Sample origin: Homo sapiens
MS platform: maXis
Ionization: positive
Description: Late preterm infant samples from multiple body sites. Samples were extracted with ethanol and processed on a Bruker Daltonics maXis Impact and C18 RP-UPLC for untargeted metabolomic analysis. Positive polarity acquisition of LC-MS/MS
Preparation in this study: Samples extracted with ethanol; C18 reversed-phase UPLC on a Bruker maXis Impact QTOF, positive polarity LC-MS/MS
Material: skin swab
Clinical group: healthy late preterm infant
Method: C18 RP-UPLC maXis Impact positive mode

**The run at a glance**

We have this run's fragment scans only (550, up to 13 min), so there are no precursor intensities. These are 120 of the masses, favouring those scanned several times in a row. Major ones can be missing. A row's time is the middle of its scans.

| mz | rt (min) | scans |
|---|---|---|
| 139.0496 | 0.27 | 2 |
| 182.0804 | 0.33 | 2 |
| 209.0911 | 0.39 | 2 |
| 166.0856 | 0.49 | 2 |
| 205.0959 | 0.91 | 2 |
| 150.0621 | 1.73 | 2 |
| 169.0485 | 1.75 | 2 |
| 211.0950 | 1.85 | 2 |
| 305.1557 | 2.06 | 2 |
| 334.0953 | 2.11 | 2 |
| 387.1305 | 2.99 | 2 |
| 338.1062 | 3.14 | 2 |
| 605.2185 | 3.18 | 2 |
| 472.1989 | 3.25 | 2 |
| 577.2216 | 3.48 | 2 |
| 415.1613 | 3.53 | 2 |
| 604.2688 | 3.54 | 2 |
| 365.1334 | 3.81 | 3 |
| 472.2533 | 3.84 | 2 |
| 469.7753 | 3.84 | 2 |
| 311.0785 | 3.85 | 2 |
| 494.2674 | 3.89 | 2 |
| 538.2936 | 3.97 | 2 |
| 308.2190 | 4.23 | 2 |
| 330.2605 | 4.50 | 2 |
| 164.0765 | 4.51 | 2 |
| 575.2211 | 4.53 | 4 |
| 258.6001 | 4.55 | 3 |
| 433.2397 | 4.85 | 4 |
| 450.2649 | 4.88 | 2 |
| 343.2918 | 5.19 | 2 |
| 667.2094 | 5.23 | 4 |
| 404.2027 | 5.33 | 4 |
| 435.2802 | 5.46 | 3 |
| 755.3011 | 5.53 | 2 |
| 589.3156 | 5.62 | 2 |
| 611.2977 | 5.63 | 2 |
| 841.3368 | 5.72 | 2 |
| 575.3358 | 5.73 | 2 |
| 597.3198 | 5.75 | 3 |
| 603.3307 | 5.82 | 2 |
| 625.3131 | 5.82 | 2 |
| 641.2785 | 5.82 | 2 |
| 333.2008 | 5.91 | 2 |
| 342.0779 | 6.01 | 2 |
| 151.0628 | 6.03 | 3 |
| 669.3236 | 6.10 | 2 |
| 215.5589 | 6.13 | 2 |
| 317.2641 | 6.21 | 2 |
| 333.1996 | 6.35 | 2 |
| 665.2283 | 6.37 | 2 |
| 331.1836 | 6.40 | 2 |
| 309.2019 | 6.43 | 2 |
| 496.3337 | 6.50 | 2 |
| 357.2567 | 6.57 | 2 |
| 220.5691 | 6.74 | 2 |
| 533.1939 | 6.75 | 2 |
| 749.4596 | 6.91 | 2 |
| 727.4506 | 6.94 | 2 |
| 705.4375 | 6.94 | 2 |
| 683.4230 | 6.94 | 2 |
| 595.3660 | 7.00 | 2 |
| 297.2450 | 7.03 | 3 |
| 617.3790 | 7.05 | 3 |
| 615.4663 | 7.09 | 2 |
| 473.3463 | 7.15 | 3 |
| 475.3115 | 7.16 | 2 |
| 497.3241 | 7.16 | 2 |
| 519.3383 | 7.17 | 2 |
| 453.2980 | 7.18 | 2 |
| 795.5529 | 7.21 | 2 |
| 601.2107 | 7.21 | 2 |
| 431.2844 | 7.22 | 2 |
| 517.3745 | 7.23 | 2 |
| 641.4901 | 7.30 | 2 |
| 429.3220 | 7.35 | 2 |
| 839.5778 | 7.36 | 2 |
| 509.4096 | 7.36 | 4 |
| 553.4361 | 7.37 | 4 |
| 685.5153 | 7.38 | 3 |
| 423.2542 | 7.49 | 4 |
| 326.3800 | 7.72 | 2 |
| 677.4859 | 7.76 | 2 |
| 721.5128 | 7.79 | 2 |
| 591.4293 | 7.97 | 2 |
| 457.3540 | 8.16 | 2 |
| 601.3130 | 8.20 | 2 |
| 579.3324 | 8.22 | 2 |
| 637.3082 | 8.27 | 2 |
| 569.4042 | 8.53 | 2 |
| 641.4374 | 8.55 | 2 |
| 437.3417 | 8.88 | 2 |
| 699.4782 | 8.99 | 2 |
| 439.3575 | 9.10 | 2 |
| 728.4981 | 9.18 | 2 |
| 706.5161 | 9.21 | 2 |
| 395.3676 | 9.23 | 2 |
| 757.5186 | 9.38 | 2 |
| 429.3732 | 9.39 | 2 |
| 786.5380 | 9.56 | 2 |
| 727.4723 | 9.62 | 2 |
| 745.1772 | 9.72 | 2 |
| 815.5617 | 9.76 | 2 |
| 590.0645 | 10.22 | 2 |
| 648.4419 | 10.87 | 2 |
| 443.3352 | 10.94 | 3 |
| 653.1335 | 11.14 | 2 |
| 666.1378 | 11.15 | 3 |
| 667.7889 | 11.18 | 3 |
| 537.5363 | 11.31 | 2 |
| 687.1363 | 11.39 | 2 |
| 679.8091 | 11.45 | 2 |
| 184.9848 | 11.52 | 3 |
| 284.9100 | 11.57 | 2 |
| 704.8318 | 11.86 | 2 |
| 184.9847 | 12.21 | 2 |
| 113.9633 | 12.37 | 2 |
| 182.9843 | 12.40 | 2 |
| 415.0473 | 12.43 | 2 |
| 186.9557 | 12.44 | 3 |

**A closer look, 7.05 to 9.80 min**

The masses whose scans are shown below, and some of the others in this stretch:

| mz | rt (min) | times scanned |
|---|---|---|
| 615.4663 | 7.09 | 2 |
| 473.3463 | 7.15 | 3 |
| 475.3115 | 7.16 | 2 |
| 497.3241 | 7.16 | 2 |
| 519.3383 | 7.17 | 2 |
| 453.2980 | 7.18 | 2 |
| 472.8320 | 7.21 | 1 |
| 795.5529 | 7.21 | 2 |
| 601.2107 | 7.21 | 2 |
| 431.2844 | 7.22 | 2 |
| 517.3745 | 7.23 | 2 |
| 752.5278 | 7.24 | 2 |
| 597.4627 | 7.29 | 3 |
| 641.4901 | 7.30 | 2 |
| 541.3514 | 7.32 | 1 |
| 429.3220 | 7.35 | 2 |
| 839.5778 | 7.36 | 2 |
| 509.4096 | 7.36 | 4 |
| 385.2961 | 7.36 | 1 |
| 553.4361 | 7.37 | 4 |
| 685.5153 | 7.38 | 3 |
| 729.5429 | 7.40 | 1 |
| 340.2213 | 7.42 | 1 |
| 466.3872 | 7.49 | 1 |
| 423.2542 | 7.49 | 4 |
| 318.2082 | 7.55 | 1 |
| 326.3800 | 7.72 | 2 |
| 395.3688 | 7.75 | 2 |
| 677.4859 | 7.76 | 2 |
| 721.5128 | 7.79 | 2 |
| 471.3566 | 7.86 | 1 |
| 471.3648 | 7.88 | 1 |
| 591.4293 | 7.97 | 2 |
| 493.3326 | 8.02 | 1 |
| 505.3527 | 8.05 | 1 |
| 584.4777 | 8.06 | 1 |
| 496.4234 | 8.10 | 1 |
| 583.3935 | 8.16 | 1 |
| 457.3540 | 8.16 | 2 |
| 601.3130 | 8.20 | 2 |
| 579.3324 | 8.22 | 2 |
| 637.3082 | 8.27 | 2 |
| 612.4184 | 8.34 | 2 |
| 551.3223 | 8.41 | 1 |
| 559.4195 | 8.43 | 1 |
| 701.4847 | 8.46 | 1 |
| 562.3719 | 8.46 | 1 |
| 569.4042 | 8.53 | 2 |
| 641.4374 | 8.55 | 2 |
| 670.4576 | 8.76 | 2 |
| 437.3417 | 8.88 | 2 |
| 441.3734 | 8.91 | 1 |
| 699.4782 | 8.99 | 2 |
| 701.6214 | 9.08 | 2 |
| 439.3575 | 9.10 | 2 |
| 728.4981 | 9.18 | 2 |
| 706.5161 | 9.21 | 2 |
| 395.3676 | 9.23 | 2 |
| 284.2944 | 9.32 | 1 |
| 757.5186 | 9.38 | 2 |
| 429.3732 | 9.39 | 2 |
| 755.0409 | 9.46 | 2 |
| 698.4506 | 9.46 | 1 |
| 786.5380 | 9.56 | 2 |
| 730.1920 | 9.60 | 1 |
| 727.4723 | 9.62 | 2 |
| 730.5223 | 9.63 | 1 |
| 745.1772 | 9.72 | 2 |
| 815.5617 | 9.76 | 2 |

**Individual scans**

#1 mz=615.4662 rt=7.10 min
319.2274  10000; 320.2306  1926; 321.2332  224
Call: Tentative composition C36H64NaO6+. This scan alone may not settle the call.

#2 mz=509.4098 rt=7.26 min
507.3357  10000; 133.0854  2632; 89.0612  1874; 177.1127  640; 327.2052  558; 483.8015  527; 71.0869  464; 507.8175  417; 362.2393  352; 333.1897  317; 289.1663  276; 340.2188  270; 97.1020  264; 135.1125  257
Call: Tentative composition C27H57O8+. This scan alone may not settle the call. Some main peaks are unassigned, so the spectrum may be mixed.

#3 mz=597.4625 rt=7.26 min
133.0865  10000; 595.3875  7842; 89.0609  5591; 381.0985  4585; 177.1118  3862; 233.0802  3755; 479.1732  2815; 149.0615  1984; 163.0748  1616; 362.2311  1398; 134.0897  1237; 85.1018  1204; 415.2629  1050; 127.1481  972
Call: Peaks explained: 415.2629 C24H40KO3+, 163.0748 C10H11O2+, 149.0615 C9H9O2+, 85.1018 C6H13+. Tentative composition C37H66KO3+. Some main peaks are unassigned, so the spectrum may be mixed.

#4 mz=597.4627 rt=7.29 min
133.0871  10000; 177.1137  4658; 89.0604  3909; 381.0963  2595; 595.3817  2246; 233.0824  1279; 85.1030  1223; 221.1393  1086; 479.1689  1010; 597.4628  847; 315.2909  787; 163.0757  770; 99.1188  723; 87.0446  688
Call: Likely formula C31H64O10 ([M+H]+, ion C31H65O10+). Likely class: Organooxygen compounds. This scan alone may not settle the call.
Candidates for C31H64O10 [M+H]+, with the chance of each:
- CCCCCCCCCCCCCOCCOCCOCCOCCOCCOCCOCCOCCOCCO, p=21%
- CC(C)CCCCCCCCCCOCCOCCOCCOCCOCCOCCOCCOCCOCCO, p=3%
- CCCCCCCCCCC(C)COCCOCCOCCOCCOCCOCCOCCOCCOCCO, p=3%
- something else, p=73%

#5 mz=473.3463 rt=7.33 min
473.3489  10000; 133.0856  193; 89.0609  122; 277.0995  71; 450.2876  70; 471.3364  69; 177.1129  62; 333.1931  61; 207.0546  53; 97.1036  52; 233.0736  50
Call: Tentative composition C24H50NaO7+. This scan alone may not settle the call.

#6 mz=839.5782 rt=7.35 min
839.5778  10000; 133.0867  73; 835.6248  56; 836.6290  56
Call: Tentative composition C41H84NaO15+. This scan alone may not settle the call.

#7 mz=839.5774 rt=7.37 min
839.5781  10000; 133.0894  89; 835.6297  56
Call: Tentative composition C41H84NaO15+. This scan alone may not settle the call.

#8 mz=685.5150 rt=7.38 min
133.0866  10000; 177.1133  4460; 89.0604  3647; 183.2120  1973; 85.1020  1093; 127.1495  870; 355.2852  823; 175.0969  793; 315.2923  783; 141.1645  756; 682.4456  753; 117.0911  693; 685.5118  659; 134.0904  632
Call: Likely formula C35H72O12 ([M+H]+, ion C35H73O12+).
Candidates for C35H72O12 [M+H]+, with the chance of each:
- CCCCCCCCCCCCCOCCOCCOCCOCCOCCOCCOCCOCCOCCOCCOCCO, p=42%
- CC(C)CCCCCCCCCCOCCOCCOCCOCCOCCOCCOCCOCCOCCOCCOCCO, p=5%
- something else, p=53%

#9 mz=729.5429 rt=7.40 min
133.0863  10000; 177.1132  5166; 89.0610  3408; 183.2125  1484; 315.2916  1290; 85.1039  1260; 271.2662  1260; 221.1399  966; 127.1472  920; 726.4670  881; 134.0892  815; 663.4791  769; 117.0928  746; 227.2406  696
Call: Tentative composition C37H77O13+. This ion alone may not settle the call.

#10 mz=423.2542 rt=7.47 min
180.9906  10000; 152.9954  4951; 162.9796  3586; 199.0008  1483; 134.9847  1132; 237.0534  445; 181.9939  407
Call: [M+H]+ of C20H39O7P; best candidate, uncertain: dibutyl 2-dibutoxyphosphorylbutanedioate, CCCCOC(=O)CC(C(=O)OCCCC)P(=O)(OCCCC)OCCCC. This scan alone may not settle the call.
Candidates for C20H39O7P [M+H]+, with the chance of each:
- dibutyl 2-dibutoxyphosphorylbutanedioate, CCCCOC(=O)CC(C(=O)OCCCC)P(=O)(OCCCC)OCCCC, p=54%
- something else, p=46%

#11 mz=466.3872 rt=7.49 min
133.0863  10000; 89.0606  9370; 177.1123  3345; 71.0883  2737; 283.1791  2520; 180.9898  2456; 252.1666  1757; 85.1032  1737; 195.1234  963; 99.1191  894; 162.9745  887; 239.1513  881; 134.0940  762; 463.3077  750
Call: Small ions: 89.0606 C4H9O2+, 85.1032 C6H13+.

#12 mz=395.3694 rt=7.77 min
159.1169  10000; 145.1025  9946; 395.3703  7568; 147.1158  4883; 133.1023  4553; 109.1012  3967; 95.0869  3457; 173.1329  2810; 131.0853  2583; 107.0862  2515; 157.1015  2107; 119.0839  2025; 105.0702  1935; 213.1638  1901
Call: Likely formula C29H50O2 ([M+H-2H2O]+, ion C29H47+). Likely class: Steroids and steroid derivatives.

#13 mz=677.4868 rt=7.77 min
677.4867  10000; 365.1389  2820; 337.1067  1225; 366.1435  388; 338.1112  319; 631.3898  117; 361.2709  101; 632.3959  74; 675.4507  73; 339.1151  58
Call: Tentative composition C34H70NaO11+. This ion alone may not settle the call.

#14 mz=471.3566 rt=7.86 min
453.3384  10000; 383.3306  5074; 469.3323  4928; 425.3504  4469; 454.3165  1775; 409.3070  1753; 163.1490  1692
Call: Mass differences fit CH2O2 to 425.3504. Tentative composition C29H47N2O3+. This scan alone may not settle the call.

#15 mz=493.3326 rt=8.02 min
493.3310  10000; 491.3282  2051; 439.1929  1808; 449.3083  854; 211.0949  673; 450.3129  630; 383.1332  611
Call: Tentative composition C30H46NaO4+. This ion alone may not settle the call.

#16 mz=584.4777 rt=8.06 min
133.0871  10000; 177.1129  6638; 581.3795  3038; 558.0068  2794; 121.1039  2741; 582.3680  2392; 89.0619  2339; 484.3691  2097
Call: Assigned ions: 177.1129 C8H17O4+, 133.0871 C6H13O3+. Tentatively CCCCCCCCCCCCCCOCCOCCOCCOCCOCCOCCOCCOCCO or a related isomer (C30H62O9, [M+NH4]+).

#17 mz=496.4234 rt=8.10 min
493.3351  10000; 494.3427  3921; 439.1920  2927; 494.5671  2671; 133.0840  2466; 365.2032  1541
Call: Tentative composition C26H58NO7+. This scan alone may not settle the call. Some main peaks are unassigned, so the spectrum may be mixed.

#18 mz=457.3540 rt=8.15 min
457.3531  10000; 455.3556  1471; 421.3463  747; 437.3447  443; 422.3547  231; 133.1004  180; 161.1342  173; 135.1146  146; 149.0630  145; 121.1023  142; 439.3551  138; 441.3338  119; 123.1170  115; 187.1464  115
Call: Mass differences fit HF to 437.3447. Small ions: 121.1023 C9H13+.

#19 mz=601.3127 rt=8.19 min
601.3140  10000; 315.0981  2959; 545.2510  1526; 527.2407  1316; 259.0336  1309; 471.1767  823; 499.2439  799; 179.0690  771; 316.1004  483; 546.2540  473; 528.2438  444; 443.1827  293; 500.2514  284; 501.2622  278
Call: Mass differences fit C4H8 to 545.2510. Likely formula C28H51O10P ([M+Na]+, ion C28H51NaO10P+). This scan alone may not settle the call.

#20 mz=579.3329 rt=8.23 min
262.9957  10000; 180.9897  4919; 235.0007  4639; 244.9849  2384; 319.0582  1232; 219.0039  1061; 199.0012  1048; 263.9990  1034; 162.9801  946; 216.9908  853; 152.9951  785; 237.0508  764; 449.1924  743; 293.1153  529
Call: Comes out with scan 19, and together they fit one molecule, C28H51O10P, as [M+Na]+ there and [M+H]+ here. So this ion is probably C28H52O10P+.
Candidates for C28H51O10P [M+H]+, with the chance of each:
- CCCCOC(=O)CC(C(=O)OCCCC)P(=O)(OCCCC)C(CC(=O)OCCCC)C(=O)OCCCC (in silico), p=13%
- something else, p=87%

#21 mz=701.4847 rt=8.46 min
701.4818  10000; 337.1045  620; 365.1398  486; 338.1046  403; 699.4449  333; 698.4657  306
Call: Tentative composition C36H70NaO11+. This scan alone may not settle the call.

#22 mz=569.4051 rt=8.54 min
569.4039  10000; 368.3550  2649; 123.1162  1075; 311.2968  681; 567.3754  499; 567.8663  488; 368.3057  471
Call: The ion is C30H58NaO8+. This ion alone may not settle the call.

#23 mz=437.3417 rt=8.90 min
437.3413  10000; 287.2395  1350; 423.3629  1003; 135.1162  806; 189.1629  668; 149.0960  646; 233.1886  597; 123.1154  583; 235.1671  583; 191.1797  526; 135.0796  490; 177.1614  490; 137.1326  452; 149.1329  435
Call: The ion is C30H45O2+. This scan alone may not settle the call.
Candidates for C30H44O2 [M+H]+, with the chance of each:
- CC1CCC2(C)CCC3(C)C(=CC(=O)C4C5(C)C=CC(=O)C(C)(C)C5CCC43C)C2C1C (in silico), p=5%
- CC1(C)CCC2(C)CCC3(C)C(C(=O)C=C4C5(C)C=CC(=O)C(C)(C)C5CCC43C)C2C1, p=5%
- CC1(C)CCC2(C)CCC3(C)C(=CC(=O)C4C5(C)C=CC(=O)C(C)(C)C5CCC43C)C2C1 (in silico), p=3%
- something else, p=87%

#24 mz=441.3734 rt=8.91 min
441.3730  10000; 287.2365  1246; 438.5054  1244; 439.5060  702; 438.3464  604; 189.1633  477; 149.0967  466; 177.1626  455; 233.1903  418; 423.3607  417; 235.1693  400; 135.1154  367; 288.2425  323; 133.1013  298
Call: Mass differences fit H2O to 423.3607. Likely formula C30H48O2 ([M+H]+, ion C30H49O2+). This scan alone may not settle the call.
Candidates for C30H48O2 [M+H]+, with the chance of each:
- 11-oxo-alpha-amyrin, CC1CCC2(C)CCC3(C)C(=CC(=O)C4C5(C)CCC(O)C(C)(C)C5CCC43C)C2C1C, p=12%
- 11-oxo-beta-amyrin, CC1(C)CCC2(C)CCC3(C)C(=CC(=O)C4C5(C)CCC(O)C(C)(C)C5CCC43C)C2C1, p=10%
- something else, p=78%

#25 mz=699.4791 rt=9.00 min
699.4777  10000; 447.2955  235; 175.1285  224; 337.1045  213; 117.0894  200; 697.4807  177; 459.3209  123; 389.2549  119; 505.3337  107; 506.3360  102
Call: Tentative composition C38H69NO8P+. What was isolated is the M+1 isotope of that ion.

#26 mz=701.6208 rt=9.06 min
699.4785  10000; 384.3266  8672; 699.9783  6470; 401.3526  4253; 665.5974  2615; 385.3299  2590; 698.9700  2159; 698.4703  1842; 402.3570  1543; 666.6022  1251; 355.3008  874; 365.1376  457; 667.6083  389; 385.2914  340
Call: Mass differences fit 2 H2O to 665.5974. Tentative composition C44H81N2O4+.

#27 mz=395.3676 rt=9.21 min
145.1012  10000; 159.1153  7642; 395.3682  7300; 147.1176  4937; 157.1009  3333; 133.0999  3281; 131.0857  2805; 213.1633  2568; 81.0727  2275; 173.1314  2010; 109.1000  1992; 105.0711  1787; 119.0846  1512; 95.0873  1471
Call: Peaks explained: 159.1153 C12H15+, 145.1012 C11H13+. Tentative composition C29H47+. Likely class: Steroids and steroid derivatives.
Candidates, with the chance of each:
- Ikshusterol, CCC(CCC(C)C1CCC2C3C(O)C=C4CC(O)CCC4(C)C3CCC12C)C(C)C as [M+H-2H2O]+, p=19%
- Stigmast-4-ene-3,6-diol, CCC(CCC(C)C1CCC2C3CC(O)C4=CC(O)CCC4(C)C3CCC12C)C(C)C as [M+H-2H2O]+, p=4%
- CCC(CCC(C)C1CCC2C3C=CC4=CC=CCC4(C)C3CCC12C)C(C)C as [M+H]+, p=4%
- something else, p=73%

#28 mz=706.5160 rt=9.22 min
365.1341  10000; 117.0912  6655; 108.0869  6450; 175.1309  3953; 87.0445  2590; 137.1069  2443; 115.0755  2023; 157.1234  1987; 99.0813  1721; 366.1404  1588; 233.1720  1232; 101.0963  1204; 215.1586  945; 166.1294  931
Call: Tentative composition C41H73NO6P+. This ion alone may not settle the call.

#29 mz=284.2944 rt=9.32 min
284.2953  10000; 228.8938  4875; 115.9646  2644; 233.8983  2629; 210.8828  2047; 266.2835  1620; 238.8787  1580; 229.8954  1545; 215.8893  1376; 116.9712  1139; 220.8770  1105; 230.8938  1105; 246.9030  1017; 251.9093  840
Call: Mass differences fit H2O to 266.2835. The ion is C18H38NO+. This scan alone may not settle the call. Some main peaks are unassigned, so the spectrum may be mixed.

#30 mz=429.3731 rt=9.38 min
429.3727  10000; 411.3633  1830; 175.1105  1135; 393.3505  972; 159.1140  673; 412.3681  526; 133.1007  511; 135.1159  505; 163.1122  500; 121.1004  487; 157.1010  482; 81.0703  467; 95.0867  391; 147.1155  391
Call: Mass differences fit H2O to 411.3633, 2 H2O to 393.3505. Tentatively CCC(CCC(C)C1CCC2C3C(=O)C=C4CC(O)CCC4(C)C3CCC12C)C(C)C or a related isomer (C29H48O2, [M+H]+). Likely class: Steroids and steroid derivatives.
Candidates for C29H48O2 [M+H]+, with the chance of each:
- CCC(CCC(C)C1CCC2C3C(=O)C=C4CC(O)CCC4(C)C3CCC12C)C(C)C, p=24%
- 6alpha-hydroxystigmast-4-en-3-one, CCC(CCC(C)C1CCC2C3CC(O)C4=CC(=O)CCC4(C)C3CCC12C)C(C)C, p=10%
- CCC(CCC(C)C1CCC2C3C(C=O)=C4CC(O)CCC4(C)C3CCC12C)C(C)C, p=5%
- something else, p=61%

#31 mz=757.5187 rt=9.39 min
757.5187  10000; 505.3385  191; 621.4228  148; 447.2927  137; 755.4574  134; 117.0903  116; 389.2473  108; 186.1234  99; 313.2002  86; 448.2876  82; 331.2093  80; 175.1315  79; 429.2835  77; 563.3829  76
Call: Tentative composition C42H75N2NaO6P+. This ion alone may not settle the call.

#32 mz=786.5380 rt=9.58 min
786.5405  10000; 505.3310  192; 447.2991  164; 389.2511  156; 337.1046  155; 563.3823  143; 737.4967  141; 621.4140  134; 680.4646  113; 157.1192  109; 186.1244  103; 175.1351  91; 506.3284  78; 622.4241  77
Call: Probably PC O-36:6, C44H78NO7P, as [M+Na]+. This ion alone may not settle the call.

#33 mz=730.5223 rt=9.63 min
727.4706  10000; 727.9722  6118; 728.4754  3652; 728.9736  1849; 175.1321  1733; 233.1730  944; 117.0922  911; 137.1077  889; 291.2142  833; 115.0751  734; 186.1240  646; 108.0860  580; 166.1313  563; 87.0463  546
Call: Tentative composition C36H76NO13+. Some main peaks are unassigned, so the spectrum may be mixed.

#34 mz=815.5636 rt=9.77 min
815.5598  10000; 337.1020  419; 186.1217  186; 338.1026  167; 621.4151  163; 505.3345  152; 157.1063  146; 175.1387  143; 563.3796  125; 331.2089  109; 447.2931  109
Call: Tentative composition C46H81NaO8P+. This ion alone may not settle the call.

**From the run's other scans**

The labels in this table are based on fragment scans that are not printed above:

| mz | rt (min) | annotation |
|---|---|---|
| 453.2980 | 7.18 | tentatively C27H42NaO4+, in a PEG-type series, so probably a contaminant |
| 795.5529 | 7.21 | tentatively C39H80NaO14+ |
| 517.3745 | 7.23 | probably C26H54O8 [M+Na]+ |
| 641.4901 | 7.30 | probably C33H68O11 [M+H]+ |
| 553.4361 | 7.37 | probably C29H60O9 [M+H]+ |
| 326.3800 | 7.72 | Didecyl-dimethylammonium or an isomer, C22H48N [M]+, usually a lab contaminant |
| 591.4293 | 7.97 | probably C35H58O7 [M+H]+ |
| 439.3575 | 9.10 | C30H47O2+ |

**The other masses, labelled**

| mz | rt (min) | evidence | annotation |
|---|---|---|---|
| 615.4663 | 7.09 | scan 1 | tentatively C36H64NaO6+ |
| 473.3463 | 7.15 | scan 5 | tentatively C24H50NaO7+ |
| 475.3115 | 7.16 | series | likely an ethoxylated polymer, in a series with steps of C2H4O |
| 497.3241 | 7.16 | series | likely an ethoxylated polymer, in a series with steps of C2H4O |
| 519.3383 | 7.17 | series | likely an ethoxylated polymer, in a series with steps of C2H4O |
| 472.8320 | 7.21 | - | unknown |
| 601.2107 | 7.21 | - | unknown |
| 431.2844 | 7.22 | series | likely an ethoxylated polymer, in a series with steps of C2H4O |
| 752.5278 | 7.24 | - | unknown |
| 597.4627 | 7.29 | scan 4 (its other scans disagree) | probably C31H64O10 [M+H]+ |
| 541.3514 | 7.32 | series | likely an ethoxylated polymer, in a series with steps of C2H4O |
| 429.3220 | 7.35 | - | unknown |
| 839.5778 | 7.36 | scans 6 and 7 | tentatively C41H84NaO15+ |
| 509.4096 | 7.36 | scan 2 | tentatively C27H57O8+ (the spectrum may be mixed) |
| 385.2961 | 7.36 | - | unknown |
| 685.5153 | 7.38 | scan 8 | probably C35H72O12 [M+H]+ |
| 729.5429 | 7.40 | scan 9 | tentatively C37H77O13+ |
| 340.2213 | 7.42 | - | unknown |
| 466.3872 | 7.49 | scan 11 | unknown |
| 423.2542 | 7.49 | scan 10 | tentatively dibutyl 2-dibutoxyphosphorylbutanedioate, C20H39O7P [M+H]+, usually a lab contaminant |
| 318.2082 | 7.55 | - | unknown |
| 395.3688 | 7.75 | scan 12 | probably C29H50O2 [M+H-2H2O]+ |
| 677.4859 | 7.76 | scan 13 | tentatively C34H70NaO11+ |
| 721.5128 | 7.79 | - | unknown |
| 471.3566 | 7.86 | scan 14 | tentatively C29H47N2O3+ |
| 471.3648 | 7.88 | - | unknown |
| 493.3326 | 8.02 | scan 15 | tentatively C30H46NaO4+ |
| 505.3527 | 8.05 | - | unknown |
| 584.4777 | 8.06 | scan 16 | tentatively CCCCCCCCCCCCCCOCCOCCOCCOCCOCCOCCOCCOCCO or an isomer, C30H62O9 [M+NH4]+, usually a lab contaminant |
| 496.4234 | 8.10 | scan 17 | tentatively C26H58NO7+ (the spectrum may be mixed) |
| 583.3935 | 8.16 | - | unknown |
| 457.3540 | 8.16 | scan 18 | unknown |
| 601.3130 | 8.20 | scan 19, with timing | probably [M+Na]+ of the molecule that gives 579.3324 (C28H51O10P) |
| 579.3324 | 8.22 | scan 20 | probably C28H51O10P [M+H]+ |
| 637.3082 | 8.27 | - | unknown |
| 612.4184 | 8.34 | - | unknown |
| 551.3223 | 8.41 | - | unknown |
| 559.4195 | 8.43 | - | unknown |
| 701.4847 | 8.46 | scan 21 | tentatively C36H70NaO11+ |
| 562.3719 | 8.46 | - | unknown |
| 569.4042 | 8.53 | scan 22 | probably C30H58NaO8+ |
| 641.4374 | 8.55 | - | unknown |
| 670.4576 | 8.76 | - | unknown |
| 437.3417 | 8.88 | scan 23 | probably C30H45O2+ |
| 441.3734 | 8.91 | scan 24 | probably C30H48O2 [M+H]+ |
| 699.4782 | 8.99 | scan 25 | perhaps an isotope peak of C38H69NO8P+ |
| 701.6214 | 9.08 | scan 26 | tentatively C44H81N2O4+ |
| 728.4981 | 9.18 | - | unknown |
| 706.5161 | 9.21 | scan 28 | tentatively C41H73NO6P+ |
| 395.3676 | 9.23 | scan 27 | tentatively C29H47+ |
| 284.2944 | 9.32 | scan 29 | probably C18H38NO+ (the spectrum may be mixed) |
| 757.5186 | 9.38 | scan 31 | tentatively C42H75N2NaO6P+ |
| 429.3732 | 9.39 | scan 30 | tentatively CCC(CCC(C)C1CCC2C3C(=O)C=C4CC(O)CCC4(C)C3CCC12C)C(C)C or an isomer, C29H48O2 [M+H]+ |
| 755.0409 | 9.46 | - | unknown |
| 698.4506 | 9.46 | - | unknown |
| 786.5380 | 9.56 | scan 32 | likely PC O-36:6, C44H78NO7P [M+Na]+ |
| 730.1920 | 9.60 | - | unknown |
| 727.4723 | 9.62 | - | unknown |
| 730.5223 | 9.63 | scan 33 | tentatively C36H76NO13+ (the spectrum may be mixed) |
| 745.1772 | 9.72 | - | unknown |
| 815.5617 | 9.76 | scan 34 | tentatively C46H81NaO8P+ |

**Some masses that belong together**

- At 8.22 min, 2 masses probably come from one molecule, C28H51O10P: 579.3324 [M+H]+ and 601.3130 [M+Na]+.